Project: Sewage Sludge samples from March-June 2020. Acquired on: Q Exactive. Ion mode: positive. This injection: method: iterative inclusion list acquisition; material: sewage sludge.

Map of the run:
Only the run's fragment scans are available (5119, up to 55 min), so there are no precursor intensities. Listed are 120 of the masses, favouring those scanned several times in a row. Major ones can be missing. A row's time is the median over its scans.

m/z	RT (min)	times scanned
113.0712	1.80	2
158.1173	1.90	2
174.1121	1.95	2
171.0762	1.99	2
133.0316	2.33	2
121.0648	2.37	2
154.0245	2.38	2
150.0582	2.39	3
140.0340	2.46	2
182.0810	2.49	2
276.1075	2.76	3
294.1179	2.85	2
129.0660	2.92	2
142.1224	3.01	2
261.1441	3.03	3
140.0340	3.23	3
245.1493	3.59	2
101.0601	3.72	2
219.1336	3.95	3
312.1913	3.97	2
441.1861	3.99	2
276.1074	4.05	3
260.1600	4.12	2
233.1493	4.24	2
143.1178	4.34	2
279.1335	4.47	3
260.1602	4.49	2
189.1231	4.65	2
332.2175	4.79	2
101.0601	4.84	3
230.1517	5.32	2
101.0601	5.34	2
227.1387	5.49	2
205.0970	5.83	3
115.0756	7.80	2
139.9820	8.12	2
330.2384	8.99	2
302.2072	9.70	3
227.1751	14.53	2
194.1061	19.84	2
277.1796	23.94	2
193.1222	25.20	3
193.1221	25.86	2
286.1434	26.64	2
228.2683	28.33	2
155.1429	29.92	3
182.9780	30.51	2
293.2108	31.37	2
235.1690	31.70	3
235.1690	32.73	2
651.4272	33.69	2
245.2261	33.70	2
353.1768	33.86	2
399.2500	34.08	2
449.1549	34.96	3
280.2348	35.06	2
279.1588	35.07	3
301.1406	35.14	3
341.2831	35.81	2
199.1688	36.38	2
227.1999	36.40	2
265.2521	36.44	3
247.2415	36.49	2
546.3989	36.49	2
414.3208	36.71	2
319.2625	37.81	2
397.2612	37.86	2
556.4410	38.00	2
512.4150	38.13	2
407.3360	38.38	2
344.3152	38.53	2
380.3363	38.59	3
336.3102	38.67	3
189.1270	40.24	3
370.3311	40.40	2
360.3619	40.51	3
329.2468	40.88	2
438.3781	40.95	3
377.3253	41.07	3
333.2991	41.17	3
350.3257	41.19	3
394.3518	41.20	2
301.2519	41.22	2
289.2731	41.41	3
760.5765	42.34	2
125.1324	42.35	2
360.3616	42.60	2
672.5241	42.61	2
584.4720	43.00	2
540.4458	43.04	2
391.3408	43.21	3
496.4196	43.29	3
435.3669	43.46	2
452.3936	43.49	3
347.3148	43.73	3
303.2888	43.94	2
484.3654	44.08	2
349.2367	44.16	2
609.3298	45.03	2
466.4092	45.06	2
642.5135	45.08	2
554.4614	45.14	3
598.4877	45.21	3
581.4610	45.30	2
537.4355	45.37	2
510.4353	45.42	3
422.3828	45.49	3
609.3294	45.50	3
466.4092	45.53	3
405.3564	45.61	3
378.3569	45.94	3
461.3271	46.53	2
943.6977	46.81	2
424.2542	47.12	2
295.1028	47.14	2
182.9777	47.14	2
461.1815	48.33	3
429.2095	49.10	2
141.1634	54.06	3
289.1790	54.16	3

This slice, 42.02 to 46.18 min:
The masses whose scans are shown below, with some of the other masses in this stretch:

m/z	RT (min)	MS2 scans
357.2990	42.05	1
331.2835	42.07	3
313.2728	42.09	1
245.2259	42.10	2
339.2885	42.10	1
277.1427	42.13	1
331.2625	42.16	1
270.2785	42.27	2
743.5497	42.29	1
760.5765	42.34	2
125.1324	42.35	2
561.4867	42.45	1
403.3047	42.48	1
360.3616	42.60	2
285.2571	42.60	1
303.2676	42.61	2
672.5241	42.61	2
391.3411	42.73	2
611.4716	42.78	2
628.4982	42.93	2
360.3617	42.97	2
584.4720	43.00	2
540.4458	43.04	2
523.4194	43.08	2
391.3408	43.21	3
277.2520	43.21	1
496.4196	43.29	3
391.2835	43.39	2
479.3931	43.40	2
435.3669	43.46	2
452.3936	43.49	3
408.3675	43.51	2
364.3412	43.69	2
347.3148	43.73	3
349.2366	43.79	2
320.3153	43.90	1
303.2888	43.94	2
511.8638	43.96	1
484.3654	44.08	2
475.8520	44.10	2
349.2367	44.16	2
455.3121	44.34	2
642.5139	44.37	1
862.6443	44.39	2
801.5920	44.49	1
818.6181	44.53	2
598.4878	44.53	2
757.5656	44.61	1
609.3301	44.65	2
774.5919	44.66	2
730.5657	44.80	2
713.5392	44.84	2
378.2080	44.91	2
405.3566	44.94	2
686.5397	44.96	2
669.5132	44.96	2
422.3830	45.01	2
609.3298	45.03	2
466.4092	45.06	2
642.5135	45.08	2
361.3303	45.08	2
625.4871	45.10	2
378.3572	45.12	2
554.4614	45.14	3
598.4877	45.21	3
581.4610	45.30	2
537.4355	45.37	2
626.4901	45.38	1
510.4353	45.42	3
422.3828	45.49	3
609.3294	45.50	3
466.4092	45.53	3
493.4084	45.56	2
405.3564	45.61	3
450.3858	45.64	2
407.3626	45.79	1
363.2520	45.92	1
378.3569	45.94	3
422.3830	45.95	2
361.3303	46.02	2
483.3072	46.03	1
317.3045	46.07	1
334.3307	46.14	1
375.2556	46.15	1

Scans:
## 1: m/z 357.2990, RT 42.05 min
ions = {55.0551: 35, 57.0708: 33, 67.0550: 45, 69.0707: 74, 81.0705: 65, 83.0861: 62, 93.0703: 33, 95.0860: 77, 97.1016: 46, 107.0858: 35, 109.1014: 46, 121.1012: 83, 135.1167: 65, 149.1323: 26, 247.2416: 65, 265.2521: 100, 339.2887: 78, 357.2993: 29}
Assigned product ions: 121.1012 C9H13+, 95.0860 C7H11+. Lipid MG 18:1 (C21H40O4, [M+H]+), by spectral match.

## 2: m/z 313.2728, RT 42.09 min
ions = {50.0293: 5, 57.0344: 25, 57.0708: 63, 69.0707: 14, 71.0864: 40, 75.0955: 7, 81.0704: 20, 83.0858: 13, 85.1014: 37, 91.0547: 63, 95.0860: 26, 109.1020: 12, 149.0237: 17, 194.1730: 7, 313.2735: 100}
Assigned ions: 91.0547 C7H7+, 71.0864 C5H11+, 57.0708 C4H9+. Ion formula C19H37O3+; adduct and structure open. (p = 1.00)

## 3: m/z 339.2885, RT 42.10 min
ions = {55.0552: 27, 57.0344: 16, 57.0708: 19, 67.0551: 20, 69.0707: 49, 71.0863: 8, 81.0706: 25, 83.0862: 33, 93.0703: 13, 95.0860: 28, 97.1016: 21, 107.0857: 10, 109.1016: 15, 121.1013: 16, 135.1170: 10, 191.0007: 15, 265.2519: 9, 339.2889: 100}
Comes out with scan 1, and together they fit one molecule, C21H40O4, as [M+H]+ there and [M+H-H2O]+ here. So this ion is probably C21H39O3+.

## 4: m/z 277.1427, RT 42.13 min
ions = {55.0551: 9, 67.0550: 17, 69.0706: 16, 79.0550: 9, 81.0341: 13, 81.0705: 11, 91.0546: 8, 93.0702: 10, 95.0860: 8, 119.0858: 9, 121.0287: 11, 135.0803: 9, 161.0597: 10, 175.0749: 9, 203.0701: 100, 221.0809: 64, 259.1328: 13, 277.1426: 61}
Fragment formulas: 221.0809 C12H13O4+, 203.0701 C12H11O3+. Ion formula C16H21O4+; adduct and structure open. (p = 0.99)

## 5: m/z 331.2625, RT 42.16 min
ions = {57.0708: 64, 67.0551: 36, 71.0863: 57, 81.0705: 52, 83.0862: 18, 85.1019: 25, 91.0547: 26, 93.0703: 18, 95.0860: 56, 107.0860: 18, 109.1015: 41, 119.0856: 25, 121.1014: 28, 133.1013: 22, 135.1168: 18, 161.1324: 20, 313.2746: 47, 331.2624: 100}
Ion formula C22H35O2+; adduct and structure open. (p = 0.99)

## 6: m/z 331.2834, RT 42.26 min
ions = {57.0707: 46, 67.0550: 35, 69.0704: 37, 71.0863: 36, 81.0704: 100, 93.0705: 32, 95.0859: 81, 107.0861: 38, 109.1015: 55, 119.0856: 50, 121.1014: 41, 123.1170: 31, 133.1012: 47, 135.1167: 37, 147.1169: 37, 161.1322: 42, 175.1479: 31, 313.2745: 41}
Likely formula C19H38O4 ([M+H]+, ion C19H39O4+). (p = 1.00)

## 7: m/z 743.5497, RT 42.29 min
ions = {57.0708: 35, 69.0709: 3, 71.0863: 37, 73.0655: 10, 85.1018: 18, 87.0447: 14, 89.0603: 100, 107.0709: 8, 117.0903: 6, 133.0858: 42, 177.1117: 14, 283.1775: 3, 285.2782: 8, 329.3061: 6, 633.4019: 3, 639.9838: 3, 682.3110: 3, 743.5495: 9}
Assigned product ions: 133.0858 C6H13O3+, 89.0603 C4H9O2+, 71.0863 C5H11+. Likely formula C38H78O13 ([M+H]+, ion C38H79O13+). (p = 0.96).
Possible structures for C38H78O13 [M+H]+ (probability): CCCCCCCCCCCCCCOCCOCCOCCOCCOCCOCCOCCOCCOCCOCCOCCOCCO 48%; not listed 52%

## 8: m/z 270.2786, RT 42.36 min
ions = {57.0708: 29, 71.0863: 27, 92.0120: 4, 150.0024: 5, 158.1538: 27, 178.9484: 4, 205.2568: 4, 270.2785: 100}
Fragment formulas: 158.1538 C9H20NO+, 71.0863 C5H11+, 57.0708 C4H9+. Likely formula C17H35NO ([M+H]+, ion C17H36NO+). (p = 0.96).
Possible structures for C17H35NO [M+H]+ (probability): N,N-bis(2-ethylhexyl)formamide, CCCCC(CC)CN(C=O)CC(CC)CCCC 24%; N,N-dioctylformamide, CCCCCCCCN(C=O)CCCCCCCC 6%; N-octylnonanamide, CCCCCCCCNC(=O)CCCCCCCC 4%; not listed 66%

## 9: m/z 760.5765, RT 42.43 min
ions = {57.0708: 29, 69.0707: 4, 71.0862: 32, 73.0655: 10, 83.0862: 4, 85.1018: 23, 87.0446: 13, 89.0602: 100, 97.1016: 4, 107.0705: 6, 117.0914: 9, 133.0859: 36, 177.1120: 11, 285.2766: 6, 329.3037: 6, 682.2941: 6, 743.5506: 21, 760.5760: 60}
Appears at about the same time as scan 7, and the two masses fit one molecule, C38H78O13, as [M+H]+ there and [M+NH4]+ here. Assigned ions: 133.0859 C6H13O3+, 89.0602 C4H9O2+, 87.0446 C4H7O2+, 85.1018 C6H13+, 71.0862 C5H11+, 57.0708 C4H9+. Tentatively CCCCCCCCCCCCCCOCCOCCOCCOCCOCCOCCOCCOCCOCCOCCOCCOCCO or a related isomer (C38H78O13, [M+NH4]+). (p = 0.52)

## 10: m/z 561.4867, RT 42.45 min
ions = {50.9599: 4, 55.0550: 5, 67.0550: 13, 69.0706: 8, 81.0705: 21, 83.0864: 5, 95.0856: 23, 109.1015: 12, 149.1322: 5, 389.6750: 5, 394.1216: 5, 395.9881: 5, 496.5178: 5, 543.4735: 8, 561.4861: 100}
Assigned product ions: 95.0856 C7H11+, 81.0705 C6H9+. Ion formula C36H65O4+; adduct and structure open. (p = 0.99)

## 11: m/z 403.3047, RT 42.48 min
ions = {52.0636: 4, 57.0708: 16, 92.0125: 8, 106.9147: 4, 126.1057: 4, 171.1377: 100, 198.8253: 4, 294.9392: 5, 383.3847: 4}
Likely formula C22H42O6 ([M+H]+, ion C22H43O6+). A better scan would help confirm this. (p = 0.86).
Possible structures for C22H42O6 [M+H]+ (probability): Span 40, CCCCCCCCCCCCCCCC(=O)OCC(O)C1OCC(O)C1O 4%; dinonan-3-yl (2R,3R)-2,3-dihydroxybutanedioate, CCCCCCC(CC)OC(=O)C(O)C(O)C(=O)OC(CC)CCCCCC 3%; bis(7-methyloctyl) 2,3-dihydroxybutanedioate, CC(C)CCCCCCOC(=O)C(O)C(O)C(=O)OCCCCCCC(C)C 3%; not listed 90%

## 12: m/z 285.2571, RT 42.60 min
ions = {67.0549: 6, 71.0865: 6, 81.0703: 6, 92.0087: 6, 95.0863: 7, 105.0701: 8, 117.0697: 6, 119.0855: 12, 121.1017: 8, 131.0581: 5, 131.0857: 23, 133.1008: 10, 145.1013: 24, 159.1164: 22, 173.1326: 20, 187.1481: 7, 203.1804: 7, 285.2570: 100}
Ion formula C21H33+; adduct and structure open. (p = 0.99)

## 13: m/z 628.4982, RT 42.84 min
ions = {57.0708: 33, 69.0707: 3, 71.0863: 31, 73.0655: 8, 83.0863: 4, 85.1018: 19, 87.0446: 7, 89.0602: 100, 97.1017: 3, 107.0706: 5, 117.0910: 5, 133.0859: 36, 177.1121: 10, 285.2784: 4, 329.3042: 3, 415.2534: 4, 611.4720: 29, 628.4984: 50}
Peaks explained: 133.0859 C6H13O3+, 89.0602 C4H9O2+, 71.0863 C5H11+, 57.0708 C4H9+. Likely formula C32H66O10 ([M+NH4]+, ion C32H70NO10+). (p = 0.98). Likely class: Organooxygen compounds.
Possible structures for C32H66O10 [M+NH4]+ (probability): CCCCCCCCCCCCCCOCCOCCOCCOCCOCCOCCOCCOCCOCCO 50%; not listed 50%

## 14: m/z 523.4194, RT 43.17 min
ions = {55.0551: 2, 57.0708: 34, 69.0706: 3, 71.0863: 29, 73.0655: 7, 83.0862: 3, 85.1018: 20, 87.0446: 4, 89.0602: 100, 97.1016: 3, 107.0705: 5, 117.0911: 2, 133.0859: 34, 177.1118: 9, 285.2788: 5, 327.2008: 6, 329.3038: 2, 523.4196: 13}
Fragment formulas: 85.1018 C6H13+, 71.0863 C5H11+, 57.0708 C4H9+. Likely formula C28H58O8 ([M+H]+, ion C28H59O8+). (p = 0.98). Likely class: Organooxygen compounds.
Possible structures for C28H58O8 [M+H]+ (probability): CCCCCCCCCCCCCCOCCOCCOCCOCCOCCOCCOCCO 48%; CCCCCCCCCCCC(C)COCCOCCOCCOCCOCCOCCOCCO (in silico) 3%; not listed 49%

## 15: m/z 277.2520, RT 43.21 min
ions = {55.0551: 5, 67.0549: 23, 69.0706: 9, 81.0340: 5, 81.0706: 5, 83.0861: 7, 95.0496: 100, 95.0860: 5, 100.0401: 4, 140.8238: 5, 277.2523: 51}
Assigned product ions: 95.0496 C6H7O+, 69.0706 C5H9+, 67.0549 C5H7+. Ion formula C19H33O+; adduct and structure open. (p = 1.00).
Possible structures (probability): 1-(furan-2-yl)pentadecan-1-ol, CCCCCCCCCCCCCCC(O)c1ccco1 as [M+H-H2O]+ 8%; 2-[(E)-pentadec-1-enyl]furan, CCCCCCCCCCCCCC=Cc1ccco1 as [M+H]+ 6%; not listed 86%

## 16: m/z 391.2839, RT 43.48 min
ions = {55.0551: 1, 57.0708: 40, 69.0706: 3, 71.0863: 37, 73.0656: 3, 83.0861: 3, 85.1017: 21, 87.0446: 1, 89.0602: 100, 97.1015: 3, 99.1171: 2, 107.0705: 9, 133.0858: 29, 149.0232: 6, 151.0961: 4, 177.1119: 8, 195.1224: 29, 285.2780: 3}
Assigned product ions: 85.1017 C6H13+, 71.0863 C5H11+, 57.0708 C4H9+. Ion formula C24H39O4+; adduct and structure open. (p = 0.99)

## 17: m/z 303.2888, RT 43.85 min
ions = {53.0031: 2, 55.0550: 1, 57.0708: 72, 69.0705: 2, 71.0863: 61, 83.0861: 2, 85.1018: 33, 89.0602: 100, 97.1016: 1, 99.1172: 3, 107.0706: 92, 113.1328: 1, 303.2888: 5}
Tentatively 2-(2-tetradecoxyethoxy)ethanol, CCCCCCCCCCCCCCOCCOCCO or a related isomer (C18H38O3, [M+H]+). (p = 0.57) Likely class: Organooxygen compounds.

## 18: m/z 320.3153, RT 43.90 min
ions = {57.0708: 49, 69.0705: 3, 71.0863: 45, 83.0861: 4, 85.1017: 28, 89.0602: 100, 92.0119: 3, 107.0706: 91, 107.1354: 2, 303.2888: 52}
Appears at about the same time as scan 17, and the two masses fit one molecule, C18H38O3, as [M+H]+ there and [M+NH4]+ here. So this ion is probably C18H42NO3+.
Possible structures for C18H38O3 [M+NH4]+ (probability): 2-(2-tetradecoxyethoxy)ethanol, CCCCCCCCCCCCCCOCCOCCO 50%; not listed 50%

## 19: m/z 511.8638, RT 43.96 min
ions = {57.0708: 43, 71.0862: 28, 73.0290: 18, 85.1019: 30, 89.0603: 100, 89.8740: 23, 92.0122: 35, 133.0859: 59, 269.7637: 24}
Small ions: 133.0859 C6H13O3+, 89.0603 C4H9O2+, 85.1019 C6H13+, 73.0290 C3H5O2+, 71.0862 C5H11+. Possible markers: 133.0859 (polyethylene glycol unit), 89.0603 (polyethylene glycol unit).

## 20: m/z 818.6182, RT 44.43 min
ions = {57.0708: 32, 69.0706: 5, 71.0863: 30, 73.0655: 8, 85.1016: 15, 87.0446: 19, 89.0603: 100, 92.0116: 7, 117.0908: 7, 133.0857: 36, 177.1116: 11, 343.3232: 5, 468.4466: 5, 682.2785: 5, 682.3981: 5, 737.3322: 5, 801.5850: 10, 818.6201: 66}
Peaks explained: 133.0857 C6H13O3+, 89.0603 C4H9O2+. Likely formula C41H84O14 ([M+NH4]+, ion C41H88NO14+). (p = 0.90).
Possible structures for C41H84O14 [M+NH4]+ (probability): CCCCCCCCCCCCCCCOCCOCCOCCOCCOCCOCCOCCOCCOCCOCCOCCOCCOCCO 51%; not listed 49%

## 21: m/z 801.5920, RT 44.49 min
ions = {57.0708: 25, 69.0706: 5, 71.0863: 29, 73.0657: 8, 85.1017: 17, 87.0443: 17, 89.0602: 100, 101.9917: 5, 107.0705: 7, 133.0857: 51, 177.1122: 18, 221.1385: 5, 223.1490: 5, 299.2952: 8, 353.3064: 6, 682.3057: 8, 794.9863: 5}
Appears at about the same time as scan 20, and together they fit one molecule, C41H84O14, as [M+NH4]+ there and [M+H]+ here. So this ion is probably C41H85O14+.

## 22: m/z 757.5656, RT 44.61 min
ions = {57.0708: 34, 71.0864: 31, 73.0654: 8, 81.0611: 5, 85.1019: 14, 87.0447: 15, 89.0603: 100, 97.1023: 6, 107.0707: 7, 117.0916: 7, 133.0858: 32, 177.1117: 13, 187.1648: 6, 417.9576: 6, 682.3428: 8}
Assigned product ions: 133.0858 C6H13O3+, 89.0603 C4H9O2+, 71.0864 C5H11+, 57.0708 C4H9+. Likely formula C39H80O13 ([M+H]+, ion C39H81O13+). (p = 0.96). Likely class: Organooxygen compounds.
Possible structures for C39H80O13 [M+H]+ (probability): CCCCCCCCCCCCCCCOCCOCCOCCOCCOCCOCCOCCOCCOCCOCCOCCOCCO 44%; not listed 56%

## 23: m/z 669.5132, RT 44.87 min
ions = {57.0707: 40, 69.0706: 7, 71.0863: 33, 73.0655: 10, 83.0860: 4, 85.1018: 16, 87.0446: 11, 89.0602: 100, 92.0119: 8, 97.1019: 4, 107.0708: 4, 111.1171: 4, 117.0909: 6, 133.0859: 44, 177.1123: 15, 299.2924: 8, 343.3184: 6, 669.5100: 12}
Assigned product ions: 133.0859 C6H13O3+, 89.0602 C4H9O2+, 71.0863 C5H11+, 57.0707 C4H9+. Ion formula C35H73O11+; adduct and structure open. (p = 0.98)

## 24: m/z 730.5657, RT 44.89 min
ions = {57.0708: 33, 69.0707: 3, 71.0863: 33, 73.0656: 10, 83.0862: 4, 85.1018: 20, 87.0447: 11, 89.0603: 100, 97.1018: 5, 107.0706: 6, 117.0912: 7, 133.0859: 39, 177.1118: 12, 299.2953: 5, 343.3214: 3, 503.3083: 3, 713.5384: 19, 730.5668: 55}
Assigned product ions: 133.0859 C6H13O3+, 89.0603 C4H9O2+. Tentatively CCCCCCCCCCCCCCCOCCOCCOCCOCCOCCOCCOCCOCCOCCOCCOCCO or a related isomer (C37H76O12, [M+NH4]+). (p = 0.52) Likely class: Organooxygen compounds.

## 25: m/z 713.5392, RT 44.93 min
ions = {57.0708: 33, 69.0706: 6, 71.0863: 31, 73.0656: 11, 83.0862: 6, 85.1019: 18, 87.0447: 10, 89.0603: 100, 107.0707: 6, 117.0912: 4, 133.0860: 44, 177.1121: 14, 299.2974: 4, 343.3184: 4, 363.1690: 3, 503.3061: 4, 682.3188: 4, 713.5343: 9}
Comes out with scan 24, and together they fit one molecule, C37H76O12, as [M+NH4]+ there and [M+H]+ here. So this ion is probably C37H77O12+.
Possible structures for C37H76O12 [M+H]+ (probability): CCCCCCCCCCCCCCCOCCOCCOCCOCCOCCOCCOCCOCCOCCOCCOCCO 44%; not listed 56%

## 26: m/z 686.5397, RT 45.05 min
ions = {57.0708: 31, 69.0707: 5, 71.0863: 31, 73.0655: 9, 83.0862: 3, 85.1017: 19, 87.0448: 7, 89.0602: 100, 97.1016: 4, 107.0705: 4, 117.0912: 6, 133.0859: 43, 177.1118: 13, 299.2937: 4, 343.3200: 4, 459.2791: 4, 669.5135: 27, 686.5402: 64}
Tentatively CCCCCCCCCCCCCCCOCCOCCOCCOCCOCCOCCOCCOCCOCCOCCO or a related isomer (C35H72O11, [M+NH4]+). (p = 0.52).
Possible structures for C35H72O11 [M+NH4]+ (probability): CCCCCCCCCCCCCCCOCCOCCOCCOCCOCCOCCOCCOCCOCCOCCO 40%; not listed 60%

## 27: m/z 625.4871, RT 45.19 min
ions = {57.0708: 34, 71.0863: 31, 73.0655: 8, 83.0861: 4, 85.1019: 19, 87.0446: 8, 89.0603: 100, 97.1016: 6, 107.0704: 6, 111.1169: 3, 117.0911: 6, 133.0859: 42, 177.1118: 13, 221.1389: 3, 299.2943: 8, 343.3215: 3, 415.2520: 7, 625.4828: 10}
Fragments: 133.0859 C6H13O3+, 89.0603 C4H9O2+, 71.0863 C5H11+, 57.0708 C4H9+. Likely formula C33H68O10 ([M+H]+, ion C33H69O10+). (p = 0.99)

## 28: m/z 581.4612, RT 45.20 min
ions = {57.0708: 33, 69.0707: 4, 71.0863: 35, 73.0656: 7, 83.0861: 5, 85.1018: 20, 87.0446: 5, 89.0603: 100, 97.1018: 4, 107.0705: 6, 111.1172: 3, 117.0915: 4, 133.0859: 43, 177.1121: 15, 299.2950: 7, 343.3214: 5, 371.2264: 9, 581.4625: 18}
Assigned product ions: 85.1018 C6H13+, 71.0863 C5H11+, 57.0708 C4H9+. Likely formula C31H64O9 ([M+H]+, ion C31H65O9+). (p = 0.99).
Possible structures for C31H64O9 [M+H]+ (probability): CCCCCCCCCCCCCCCOCCOCCOCCOCCOCCOCCOCCOCCO 46%; not listed 54%

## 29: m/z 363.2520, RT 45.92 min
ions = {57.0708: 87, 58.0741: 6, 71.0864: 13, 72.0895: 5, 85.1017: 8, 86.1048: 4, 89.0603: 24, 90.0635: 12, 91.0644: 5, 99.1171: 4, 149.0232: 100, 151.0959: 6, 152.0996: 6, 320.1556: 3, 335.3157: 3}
Fragments: 149.0232 C8H5O3+, 57.0708 C4H9+. Likely formula C22H34O4 ([M+H]+, ion C22H35O4+). (p = 0.97).
Possible structures for C22H34O4 [M+H]+ (probability): Diisoheptyl phthalate, CC(C)CCCCOC(=O)c1ccccc1C(=O)OCCCCC(C)C 25%; Diheptyl phthalate, CCCCCCCOC(=O)c1ccccc1C(=O)OCCCCCCC 10%; bis(2-ethylpentyl) benzene-1,2-dicarboxylate, CCCC(CC)COC(=O)c1ccccc1C(=O)OCC(CC)CCC 3%; bis(2,4-dimethylpentan-3-yl) benzene-1,2-dicarboxylate, CC(C)C(OC(=O)c1ccccc1C(=O)OC(C(C)C)C(C)C)C(C)C 3%; bis(3-ethylpentan-3-yl) benzene-1,2-dicarboxylate, CCC(CC)(CC)OC(=O)c1ccccc1C(=O)OC(CC)(CC)CC 3%; not listed 56%

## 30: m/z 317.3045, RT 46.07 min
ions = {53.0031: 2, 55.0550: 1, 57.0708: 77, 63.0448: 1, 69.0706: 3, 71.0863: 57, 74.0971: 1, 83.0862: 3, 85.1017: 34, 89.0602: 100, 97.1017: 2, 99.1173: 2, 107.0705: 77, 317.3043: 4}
Likely formula C19H40O3 ([M+H]+, ion C19H41O3+). (p = 0.96).
Possible structures for C19H40O3 [M+H]+ (probability): 2-(2-pentadecoxyethoxy)ethanol, CCCCCCCCCCCCCCCOCCOCCO 25%; CC(C)CCCCCCCCCCCCOCCOCCO (in silico) 4%; 2-[2-(3,7,11-trimethyldodecoxy)ethoxy]ethanol, CC(C)CCCC(C)CCCC(C)CCOCCOCCO 3%; not listed 68%

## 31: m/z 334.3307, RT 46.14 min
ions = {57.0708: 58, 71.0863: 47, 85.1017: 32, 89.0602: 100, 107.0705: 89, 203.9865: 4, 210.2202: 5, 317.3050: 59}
Elutes with scan 30, and the two masses fit one molecule, C19H40O3, as [M+H]+ there and [M+NH4]+ here. So this ion is probably C19H44NO3+.
Possible structures for C19H40O3 [M+NH4]+ (probability): 2-(2-pentadecoxyethoxy)ethanol, CCCCCCCCCCCCCCCOCCOCCO 38%; CC(C)CCCCCCCCCCCCOCCOCCO (in silico) 6%; 2-[2-(3,7,11-trimethyldodecoxy)ethoxy]ethanol, CC(C)CCCC(C)CCCC(C)CCOCCOCCO 4%; not listed 52%

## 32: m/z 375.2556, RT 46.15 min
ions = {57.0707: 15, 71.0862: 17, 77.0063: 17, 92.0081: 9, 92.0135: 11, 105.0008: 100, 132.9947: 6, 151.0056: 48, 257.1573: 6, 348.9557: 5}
Assigned ions: 257.1573 C14H25O2S+, 151.0056 C4H7O4S+, 105.0008 C3H5O2S+, 77.0063 C2H5OS+, 71.0862 C5H11+, 57.0707 C4H9+. Likely formula C20H38O4S ([M+H]+, ion C20H39O4S+). (p = 0.98)

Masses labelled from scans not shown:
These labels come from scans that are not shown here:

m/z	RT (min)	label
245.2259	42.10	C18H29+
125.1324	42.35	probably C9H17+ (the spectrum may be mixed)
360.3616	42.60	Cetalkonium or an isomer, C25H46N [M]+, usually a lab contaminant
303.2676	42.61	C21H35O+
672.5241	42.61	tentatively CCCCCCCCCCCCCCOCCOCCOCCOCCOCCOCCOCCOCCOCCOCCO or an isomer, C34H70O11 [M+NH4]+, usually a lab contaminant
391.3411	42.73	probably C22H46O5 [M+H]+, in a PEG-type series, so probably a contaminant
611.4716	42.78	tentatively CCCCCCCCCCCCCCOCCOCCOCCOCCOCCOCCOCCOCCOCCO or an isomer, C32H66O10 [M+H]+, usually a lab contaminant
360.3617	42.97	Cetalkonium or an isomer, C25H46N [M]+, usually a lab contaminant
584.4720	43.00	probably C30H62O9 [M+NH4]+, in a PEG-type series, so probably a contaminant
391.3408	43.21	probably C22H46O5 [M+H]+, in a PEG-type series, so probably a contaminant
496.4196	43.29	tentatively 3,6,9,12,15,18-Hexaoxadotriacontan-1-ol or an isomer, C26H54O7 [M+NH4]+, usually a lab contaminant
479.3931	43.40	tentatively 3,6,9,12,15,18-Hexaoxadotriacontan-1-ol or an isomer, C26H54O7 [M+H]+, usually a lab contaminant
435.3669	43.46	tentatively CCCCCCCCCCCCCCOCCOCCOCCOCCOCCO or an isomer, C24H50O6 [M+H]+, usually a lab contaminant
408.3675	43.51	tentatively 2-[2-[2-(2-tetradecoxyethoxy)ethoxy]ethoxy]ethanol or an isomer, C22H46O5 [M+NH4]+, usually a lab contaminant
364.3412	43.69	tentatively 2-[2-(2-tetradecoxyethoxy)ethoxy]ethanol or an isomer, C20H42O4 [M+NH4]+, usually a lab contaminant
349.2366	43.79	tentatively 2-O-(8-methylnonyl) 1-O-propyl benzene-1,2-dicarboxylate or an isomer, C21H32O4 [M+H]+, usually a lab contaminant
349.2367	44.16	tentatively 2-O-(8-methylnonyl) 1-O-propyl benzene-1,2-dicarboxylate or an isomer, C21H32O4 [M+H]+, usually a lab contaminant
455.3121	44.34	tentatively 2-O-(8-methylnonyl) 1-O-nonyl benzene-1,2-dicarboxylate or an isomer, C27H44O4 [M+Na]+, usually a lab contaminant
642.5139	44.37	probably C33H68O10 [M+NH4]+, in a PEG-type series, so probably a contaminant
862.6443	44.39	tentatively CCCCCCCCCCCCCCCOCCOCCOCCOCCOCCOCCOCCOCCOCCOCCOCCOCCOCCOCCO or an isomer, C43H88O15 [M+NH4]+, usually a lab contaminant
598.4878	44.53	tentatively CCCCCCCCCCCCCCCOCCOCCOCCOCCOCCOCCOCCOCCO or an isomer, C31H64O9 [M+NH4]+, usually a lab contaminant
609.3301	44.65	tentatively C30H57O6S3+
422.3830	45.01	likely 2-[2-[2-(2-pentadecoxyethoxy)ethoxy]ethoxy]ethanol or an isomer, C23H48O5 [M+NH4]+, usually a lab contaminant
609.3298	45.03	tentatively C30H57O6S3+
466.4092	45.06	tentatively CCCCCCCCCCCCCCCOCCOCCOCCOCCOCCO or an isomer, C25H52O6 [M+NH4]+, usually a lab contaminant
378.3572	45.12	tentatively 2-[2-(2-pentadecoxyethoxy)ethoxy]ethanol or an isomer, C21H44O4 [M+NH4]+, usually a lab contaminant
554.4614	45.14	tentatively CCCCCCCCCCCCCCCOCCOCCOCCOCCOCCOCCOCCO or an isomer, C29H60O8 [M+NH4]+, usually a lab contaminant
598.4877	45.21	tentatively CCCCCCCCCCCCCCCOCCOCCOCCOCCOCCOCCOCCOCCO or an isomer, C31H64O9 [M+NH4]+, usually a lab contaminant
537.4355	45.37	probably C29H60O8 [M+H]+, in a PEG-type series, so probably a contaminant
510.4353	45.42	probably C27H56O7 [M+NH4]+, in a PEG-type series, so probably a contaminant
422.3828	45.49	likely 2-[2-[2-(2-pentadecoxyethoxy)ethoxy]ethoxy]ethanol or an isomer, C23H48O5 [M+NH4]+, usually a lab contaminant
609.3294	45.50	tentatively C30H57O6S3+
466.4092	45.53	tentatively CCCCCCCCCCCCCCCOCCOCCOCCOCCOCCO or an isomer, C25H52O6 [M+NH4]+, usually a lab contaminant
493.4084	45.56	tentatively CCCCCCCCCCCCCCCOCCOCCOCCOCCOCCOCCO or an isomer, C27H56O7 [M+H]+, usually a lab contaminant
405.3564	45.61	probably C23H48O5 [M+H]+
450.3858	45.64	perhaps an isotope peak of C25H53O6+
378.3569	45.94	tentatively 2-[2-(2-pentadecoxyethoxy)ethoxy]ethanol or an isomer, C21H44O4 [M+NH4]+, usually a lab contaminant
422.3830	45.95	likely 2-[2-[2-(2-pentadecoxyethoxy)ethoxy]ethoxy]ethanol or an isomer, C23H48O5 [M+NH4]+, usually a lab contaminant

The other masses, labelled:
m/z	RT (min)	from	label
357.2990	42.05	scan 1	putatively MG 18:1, C21H40O4 [M+H]+
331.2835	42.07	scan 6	probably C19H38O4 [M+H]+
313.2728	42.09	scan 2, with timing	probably [M+H-H2O]+ of the molecule that gives 331.2835 (C19H38O4)
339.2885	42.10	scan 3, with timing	probably [M+H-H2O]+ of the molecule that gives 357.2990 (putatively MG 18:1)
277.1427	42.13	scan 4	C16H21O4+
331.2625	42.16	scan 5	C22H35O2+
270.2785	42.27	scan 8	probably C17H35NO [M+H]+
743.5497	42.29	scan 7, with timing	probably [M+H]+ of the molecule that gives 760.5765 (C38H78O13), usually a lab contaminant
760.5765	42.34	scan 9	tentatively CCCCCCCCCCCCCCOCCOCCOCCOCCOCCOCCOCCOCCOCCOCCOCCOCCO or an isomer, C38H78O13 [M+NH4]+, usually a lab contaminant
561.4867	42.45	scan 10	C36H65O4+
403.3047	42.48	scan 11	probably C22H42O6 [M+H]+
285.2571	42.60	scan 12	C21H33+
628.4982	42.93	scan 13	probably C32H66O10 [M+NH4]+, in a PEG-type series, so probably a contaminant
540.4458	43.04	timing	probably [M+NH4]+ of the molecule that gives 523.4194 (C28H58O8), in a PEG-type series, so probably a contaminant
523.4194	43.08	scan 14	probably C28H58O8 [M+H]+, in a PEG-type series, so probably a contaminant
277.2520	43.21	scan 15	C19H33O+
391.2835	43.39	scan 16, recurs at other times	C24H39O4+ (perhaps background, or a peak's tail)
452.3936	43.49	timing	probably [M+NH4]+ of the molecule that gives 435.3669 (tentatively CCCCCCCCCCCCCCOCCOCCOCCOCCOCCO or an isomer), usually a lab contaminant
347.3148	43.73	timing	probably [M+H]+ of the molecule that gives 364.3412 (tentatively 2-[2-(2-tetradecoxyethoxy)ethoxy]ethanol or an isomer), usually a lab contaminant
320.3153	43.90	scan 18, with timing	probably [M+NH4]+ of the molecule that gives 303.2888 (tentatively 2-(2-tetradecoxyethoxy)ethanol or an isomer), usually a lab contaminant
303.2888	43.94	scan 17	tentatively 2-(2-tetradecoxyethoxy)ethanol or an isomer, C18H38O3 [M+H]+, usually a lab contaminant
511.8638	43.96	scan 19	unassigned
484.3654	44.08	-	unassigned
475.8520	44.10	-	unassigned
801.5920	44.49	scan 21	probably C41H84O14 [M+H]+, in a PEG-type series, so probably a contaminant
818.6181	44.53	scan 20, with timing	probably [M+NH4]+ of the molecule that gives 801.5920 (C41H84O14), in a PEG-type series, so probably a contaminant
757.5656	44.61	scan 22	probably C39H80O13 [M+H]+, in a PEG-type series, so probably a contaminant
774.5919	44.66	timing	probably [M+NH4]+ of the molecule that gives 757.5656 (C39H80O13), in a PEG-type series, so probably a contaminant
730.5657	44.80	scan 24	tentatively CCCCCCCCCCCCCCCOCCOCCOCCOCCOCCOCCOCCOCCOCCOCCOCCO or an isomer, C37H76O12 [M+NH4]+, usually a lab contaminant
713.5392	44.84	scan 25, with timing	probably [M+H]+ of the molecule that gives 730.5657 (C37H76O12), usually a lab contaminant
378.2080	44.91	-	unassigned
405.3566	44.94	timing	probably [M+H]+ of the molecule that gives 422.3830 (C23H48O5), usually a lab contaminant
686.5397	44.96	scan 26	tentatively CCCCCCCCCCCCCCCOCCOCCOCCOCCOCCOCCOCCOCCOCCOCCO or an isomer, C35H72O11 [M+NH4]+, usually a lab contaminant
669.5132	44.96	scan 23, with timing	probably [M+H]+ of the molecule that gives 686.5397 (C35H72O11), usually a lab contaminant
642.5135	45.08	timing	probably [M+NH4]+ of the molecule that gives 625.4871 (C33H68O10), in a PEG-type series, so probably a contaminant
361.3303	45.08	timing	probably [M+H]+ of the molecule that gives 378.3572 (tentatively 2-[2-(2-pentadecoxyethoxy)ethoxy]ethanol or an isomer), usually a lab contaminant
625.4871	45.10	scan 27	probably C33H68O10 [M+H]+, in a PEG-type series, so probably a contaminant
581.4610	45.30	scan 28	probably C31H64O9 [M+H]+, in a PEG-type series, so probably a contaminant
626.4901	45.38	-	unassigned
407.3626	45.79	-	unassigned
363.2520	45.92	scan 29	probably C22H34O4 [M+H]+
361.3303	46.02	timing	probably [M+H]+ of the molecule that gives 378.3569 (tentatively 2-[2-(2-pentadecoxyethoxy)ethoxy]ethanol or an isomer), usually a lab contaminant
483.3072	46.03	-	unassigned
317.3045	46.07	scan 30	probably C19H40O3 [M+H]+
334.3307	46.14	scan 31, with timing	probably [M+NH4]+ of the molecule that gives 317.3045 (C19H40O3)
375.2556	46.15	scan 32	probably C20H38O4S [M+H]+

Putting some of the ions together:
- At 42.05 min, 2 masses probably come from one molecule, putatively MG 18:1 (C21H40O4): 357.2990 [M+H]+ and 339.2885 [M+H-H2O]+.
- At 42.07 min, 2 masses probably come from one molecule, C19H38O4: 331.2835 [M+H]+ and 313.2728 [M+H-H2O]+.
- At 42.34 min, 2 masses probably come from one molecule, tentatively CCCCCCCCCCCCCCOCCOCCOCCOCCOCCOCCOCCOCCOCCOCCOCCOCCO or an isomer (C38H78O13), usually a lab contaminant: 760.5765 [M+NH4]+ and 743.5497 [M+H]+.
- At 43.08 min, 2 masses probably come from one molecule, C28H58O8, in a PEG-type series, so probably a contaminant: 523.4194 [M+H]+ and 540.4458 [M+NH4]+.
- At 43.46 min, 2 masses probably come from one molecule, tentatively CCCCCCCCCCCCCCOCCOCCOCCOCCOCCO or an isomer (C24H50O6), usually a lab contaminant: 435.3669 [M+H]+ and 452.3936 [M+NH4]+.
- At 43.69 min, 2 masses probably come from one molecule, tentatively 2-[2-(2-tetradecoxyethoxy)ethoxy]ethanol or an isomer (C20H42O4), usually a lab contaminant: 364.3412 [M+NH4]+ and 347.3148 [M+H]+.
- At 43.94 min, 2 masses probably come from one molecule, tentatively 2-(2-tetradecoxyethoxy)ethanol or an isomer (C18H38O3), usually a lab contaminant: 303.2888 [M+H]+ and 320.3153 [M+NH4]+.
- At 44.49 min, 2 masses probably come from one molecule, C41H84O14, in a PEG-type series, so probably a contaminant: 801.5920 [M+H]+ and 818.6181 [M+NH4]+.
- At 44.61 min, 2 masses probably come from one molecule, C39H80O13, in a PEG-type series, so probably a contaminant: 757.5656 [M+H]+ and 774.5919 [M+NH4]+.
- At 44.80 min, 2 masses probably come from one molecule, tentatively CCCCCCCCCCCCCCCOCCOCCOCCOCCOCCOCCOCCOCCOCCOCCOCCO or an isomer (C37H76O12), usually a lab contaminant: 730.5657 [M+NH4]+ and 713.5392 [M+H]+.
- At 44.96 min, 2 masses probably come from one molecule, tentatively CCCCCCCCCCCCCCCOCCOCCOCCOCCOCCOCCOCCOCCOCCOCCO or an isomer (C35H72O11), usually a lab contaminant: 686.5397 [M+NH4]+ and 669.5132 [M+H]+.
- At 45.01 min, 2 masses probably come from one molecule, likely 2-[2-[2-(2-pentadecoxyethoxy)ethoxy]ethoxy]ethanol or an isomer (C23H48O5), usually a lab contaminant: 422.3830 [M+NH4]+ and 405.3566 [M+H]+.
- At 45.10 min, 2 masses probably come from one molecule, C33H68O10, in a PEG-type series, so probably a contaminant: 625.4871 [M+H]+ and 642.5135 [M+NH4]+.
- At 45.12 min, 2 masses probably come from one molecule, tentatively 2-[2-(2-pentadecoxyethoxy)ethoxy]ethanol or an isomer (C21H44O4), usually a lab contaminant: 378.3572 [M+NH4]+ and 361.3303 [M+H]+.
- At 45.94 min, 2 masses probably come from one molecule, tentatively 2-[2-(2-pentadecoxyethoxy)ethoxy]ethanol or an isomer (C21H44O4), usually a lab contaminant: 378.3569 [M+NH4]+ and 361.3303 [M+H]+.
- At 46.07 min, 2 masses probably come from one molecule, C19H40O3: 317.3045 [M+H]+ and 334.3307 [M+NH4]+.